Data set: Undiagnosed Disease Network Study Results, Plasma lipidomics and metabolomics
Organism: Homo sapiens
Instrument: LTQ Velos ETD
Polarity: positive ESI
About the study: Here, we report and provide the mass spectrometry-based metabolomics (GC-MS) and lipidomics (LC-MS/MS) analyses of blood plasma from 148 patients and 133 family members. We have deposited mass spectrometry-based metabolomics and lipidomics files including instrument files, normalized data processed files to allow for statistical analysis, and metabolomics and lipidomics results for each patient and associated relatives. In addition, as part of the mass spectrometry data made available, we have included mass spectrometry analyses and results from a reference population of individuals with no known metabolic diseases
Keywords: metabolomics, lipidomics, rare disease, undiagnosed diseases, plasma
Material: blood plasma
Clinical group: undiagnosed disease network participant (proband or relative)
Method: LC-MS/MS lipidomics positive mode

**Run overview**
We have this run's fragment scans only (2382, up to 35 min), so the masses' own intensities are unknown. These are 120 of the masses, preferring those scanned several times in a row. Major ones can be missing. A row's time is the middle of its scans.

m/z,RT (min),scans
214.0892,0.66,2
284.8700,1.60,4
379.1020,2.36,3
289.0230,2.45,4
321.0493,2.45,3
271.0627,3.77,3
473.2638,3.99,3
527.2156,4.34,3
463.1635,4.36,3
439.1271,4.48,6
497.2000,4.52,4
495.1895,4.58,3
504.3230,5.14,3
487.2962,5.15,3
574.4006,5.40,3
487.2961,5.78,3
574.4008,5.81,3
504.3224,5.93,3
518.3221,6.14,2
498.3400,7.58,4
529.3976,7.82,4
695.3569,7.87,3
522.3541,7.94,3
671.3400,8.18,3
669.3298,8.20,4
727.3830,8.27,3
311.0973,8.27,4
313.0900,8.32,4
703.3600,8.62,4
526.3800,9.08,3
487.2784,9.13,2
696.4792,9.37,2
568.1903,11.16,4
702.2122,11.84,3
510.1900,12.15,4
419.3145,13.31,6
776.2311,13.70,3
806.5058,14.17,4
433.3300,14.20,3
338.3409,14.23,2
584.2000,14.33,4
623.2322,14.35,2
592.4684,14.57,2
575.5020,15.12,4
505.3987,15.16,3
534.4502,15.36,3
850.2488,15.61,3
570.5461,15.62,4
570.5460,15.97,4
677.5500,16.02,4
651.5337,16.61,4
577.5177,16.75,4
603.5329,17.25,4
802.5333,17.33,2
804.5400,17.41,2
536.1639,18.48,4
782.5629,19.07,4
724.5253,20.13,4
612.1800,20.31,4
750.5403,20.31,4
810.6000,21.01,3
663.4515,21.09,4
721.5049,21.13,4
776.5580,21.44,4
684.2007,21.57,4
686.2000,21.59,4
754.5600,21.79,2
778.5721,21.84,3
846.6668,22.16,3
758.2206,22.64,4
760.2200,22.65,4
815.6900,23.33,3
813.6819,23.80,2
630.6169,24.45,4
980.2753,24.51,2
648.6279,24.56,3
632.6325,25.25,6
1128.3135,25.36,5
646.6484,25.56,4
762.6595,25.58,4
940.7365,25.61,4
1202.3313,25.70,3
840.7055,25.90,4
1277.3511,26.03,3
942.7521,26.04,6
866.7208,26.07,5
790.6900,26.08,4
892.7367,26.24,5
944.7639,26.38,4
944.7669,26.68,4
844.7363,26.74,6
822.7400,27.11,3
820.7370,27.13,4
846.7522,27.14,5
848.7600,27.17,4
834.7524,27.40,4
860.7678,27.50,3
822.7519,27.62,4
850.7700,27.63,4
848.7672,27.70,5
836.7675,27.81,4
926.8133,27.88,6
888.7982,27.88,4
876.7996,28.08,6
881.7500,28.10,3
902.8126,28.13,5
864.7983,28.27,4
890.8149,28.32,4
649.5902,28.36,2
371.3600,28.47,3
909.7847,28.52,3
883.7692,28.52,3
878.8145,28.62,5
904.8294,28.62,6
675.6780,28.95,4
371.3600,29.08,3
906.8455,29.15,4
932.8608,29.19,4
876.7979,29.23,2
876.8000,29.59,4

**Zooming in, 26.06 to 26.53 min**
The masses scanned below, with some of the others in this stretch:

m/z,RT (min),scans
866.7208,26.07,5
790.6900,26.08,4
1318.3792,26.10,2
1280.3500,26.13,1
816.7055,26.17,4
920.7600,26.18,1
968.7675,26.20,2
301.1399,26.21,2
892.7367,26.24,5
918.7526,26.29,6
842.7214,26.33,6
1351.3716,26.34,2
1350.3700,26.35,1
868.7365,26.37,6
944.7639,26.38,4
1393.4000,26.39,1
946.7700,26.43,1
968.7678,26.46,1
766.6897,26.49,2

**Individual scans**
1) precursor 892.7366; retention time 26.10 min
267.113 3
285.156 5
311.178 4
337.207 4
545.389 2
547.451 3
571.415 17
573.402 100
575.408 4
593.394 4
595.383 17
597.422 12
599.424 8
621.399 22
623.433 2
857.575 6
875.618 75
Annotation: Ion formula probably C57H98NO6+. A better scan would help confirm this. Some main peaks are unassigned, so the spectrum may be mixed.

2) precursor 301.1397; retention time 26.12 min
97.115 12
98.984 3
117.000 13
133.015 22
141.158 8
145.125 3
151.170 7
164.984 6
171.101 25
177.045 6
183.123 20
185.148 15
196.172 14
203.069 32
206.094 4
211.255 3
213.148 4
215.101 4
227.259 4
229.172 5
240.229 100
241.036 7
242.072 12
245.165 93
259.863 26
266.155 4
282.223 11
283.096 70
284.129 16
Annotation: Ion formula probably C16H22NaO4+. A better scan would help confirm this.

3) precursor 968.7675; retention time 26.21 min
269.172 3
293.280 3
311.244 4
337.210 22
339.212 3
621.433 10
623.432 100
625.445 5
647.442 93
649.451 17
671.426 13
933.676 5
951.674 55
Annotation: Ion formula probably C63H102NO6+. A better scan would help confirm this. Some main peaks are unassigned, so the spectrum may be mixed.

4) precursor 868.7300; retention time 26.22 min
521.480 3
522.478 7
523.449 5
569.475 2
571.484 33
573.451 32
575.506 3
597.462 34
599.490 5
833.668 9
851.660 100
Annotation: Ion formula probably C55H96NO6+. The selected precursor is its M+2 isotope peak.

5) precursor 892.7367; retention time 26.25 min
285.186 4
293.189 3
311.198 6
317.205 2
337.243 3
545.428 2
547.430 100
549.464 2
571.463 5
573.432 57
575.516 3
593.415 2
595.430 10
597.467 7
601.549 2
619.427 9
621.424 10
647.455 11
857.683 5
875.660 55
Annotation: Ion formula C57H98NO6+; adduct and structure open. A better scan would help confirm this. Some main peaks are unassigned, so the spectrum may be mixed.

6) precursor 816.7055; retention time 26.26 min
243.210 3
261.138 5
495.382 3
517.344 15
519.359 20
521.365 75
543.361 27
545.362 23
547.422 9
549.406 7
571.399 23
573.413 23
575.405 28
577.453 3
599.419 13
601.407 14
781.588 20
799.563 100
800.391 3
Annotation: Ion formula probably C51H94NO6+. Some main peaks are unassigned, so the spectrum may be mixed.

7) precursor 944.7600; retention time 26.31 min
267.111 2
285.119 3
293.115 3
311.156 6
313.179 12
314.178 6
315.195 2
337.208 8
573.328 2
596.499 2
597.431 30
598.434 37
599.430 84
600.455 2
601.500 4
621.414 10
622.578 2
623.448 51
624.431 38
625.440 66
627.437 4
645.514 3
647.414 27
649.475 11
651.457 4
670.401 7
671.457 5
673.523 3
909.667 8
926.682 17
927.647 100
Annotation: Ion formula probably C61H100NO6+. The selected precursor is its M+2 isotope peak.

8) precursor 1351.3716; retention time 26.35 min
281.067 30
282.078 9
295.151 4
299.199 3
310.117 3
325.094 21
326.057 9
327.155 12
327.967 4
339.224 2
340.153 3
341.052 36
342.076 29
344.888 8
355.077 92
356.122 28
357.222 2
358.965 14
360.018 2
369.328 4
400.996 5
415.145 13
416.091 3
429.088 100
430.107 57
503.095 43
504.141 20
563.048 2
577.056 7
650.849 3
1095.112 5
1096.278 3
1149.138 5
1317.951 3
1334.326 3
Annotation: Reads as siloxane background ion. A better scan would help confirm this.

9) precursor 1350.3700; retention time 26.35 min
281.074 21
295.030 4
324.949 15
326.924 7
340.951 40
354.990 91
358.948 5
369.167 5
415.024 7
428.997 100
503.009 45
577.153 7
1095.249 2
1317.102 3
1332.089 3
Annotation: Reads as siloxane background ion. A better scan would help confirm this.

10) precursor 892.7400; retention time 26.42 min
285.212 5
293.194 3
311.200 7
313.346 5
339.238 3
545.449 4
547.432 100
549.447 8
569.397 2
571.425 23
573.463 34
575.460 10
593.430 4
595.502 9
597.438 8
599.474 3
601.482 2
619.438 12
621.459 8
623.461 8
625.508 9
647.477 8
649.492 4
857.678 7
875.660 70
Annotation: Ion formula C57H98NO6+; adduct and structure open. A better scan would help confirm this.

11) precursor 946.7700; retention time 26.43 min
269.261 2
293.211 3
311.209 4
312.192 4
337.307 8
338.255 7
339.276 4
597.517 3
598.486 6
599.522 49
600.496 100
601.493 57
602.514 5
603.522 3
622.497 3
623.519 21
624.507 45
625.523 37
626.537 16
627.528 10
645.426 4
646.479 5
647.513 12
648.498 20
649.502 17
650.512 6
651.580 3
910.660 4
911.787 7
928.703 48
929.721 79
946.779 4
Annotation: Ion formula probably C61H102NO6+. The selected precursor is its M+2 isotope peak.

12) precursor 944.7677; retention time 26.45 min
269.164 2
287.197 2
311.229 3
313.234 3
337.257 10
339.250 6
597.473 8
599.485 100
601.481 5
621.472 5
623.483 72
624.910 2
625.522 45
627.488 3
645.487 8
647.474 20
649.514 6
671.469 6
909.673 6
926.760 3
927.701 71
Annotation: Ion formula probably C61H102NO6+. A better scan would help confirm this. Some main peaks are unassigned, so the spectrum may be mixed.

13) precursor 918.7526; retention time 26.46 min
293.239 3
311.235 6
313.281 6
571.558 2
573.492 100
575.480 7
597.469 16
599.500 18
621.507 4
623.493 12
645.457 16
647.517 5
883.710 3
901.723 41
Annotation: Ion formula probably C59H100NO6+. A better scan would help confirm this.
Annotated peaks:
  573.492 = C40H63NO+•
  575.480 = C40H63O2+
  901.723 = C59H97O6+

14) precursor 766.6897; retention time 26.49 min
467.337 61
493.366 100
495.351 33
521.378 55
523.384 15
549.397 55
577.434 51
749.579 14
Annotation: Ion formula C47H92NO6+; adduct and structure open. A better scan would help confirm this. Some main peaks are unassigned, so the spectrum may be mixed.

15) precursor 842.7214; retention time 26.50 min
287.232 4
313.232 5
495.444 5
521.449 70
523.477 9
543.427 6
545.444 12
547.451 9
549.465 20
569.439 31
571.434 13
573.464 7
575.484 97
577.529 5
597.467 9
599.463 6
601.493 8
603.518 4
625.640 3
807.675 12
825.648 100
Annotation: Ion formula probably C53H96NO6+. Some main peaks are unassigned, so the spectrum may be mixed.

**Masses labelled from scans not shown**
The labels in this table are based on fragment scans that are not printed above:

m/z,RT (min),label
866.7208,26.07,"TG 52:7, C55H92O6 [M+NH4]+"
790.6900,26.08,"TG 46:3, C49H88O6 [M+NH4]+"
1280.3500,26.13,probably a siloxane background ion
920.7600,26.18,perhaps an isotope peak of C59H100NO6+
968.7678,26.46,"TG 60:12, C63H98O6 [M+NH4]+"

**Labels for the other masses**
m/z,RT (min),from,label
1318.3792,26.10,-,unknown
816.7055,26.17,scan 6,tentatively C51H94NO6+ (the spectrum may be mixed)
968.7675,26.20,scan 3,tentatively C63H102NO6+ (the spectrum may be mixed)
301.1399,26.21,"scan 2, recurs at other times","tentatively C16H22NaO4+ (perhaps background, or a peak's tail)"
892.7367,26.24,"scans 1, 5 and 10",tentatively C57H98NO6+ (the spectrum may be mixed)
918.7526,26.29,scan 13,tentatively C59H100NO6+
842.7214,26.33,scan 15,tentatively C53H96NO6+ (the spectrum may be mixed)
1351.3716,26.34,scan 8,probably a siloxane background ion
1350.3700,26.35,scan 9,probably a siloxane background ion
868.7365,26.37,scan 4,perhaps an isotope peak of C55H96NO6+
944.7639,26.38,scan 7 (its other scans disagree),perhaps an isotope peak of C61H100NO6+
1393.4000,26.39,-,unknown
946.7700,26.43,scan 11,perhaps an isotope peak of C61H102NO6+
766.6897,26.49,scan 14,probably C47H92NO6+ (the spectrum may be mixed)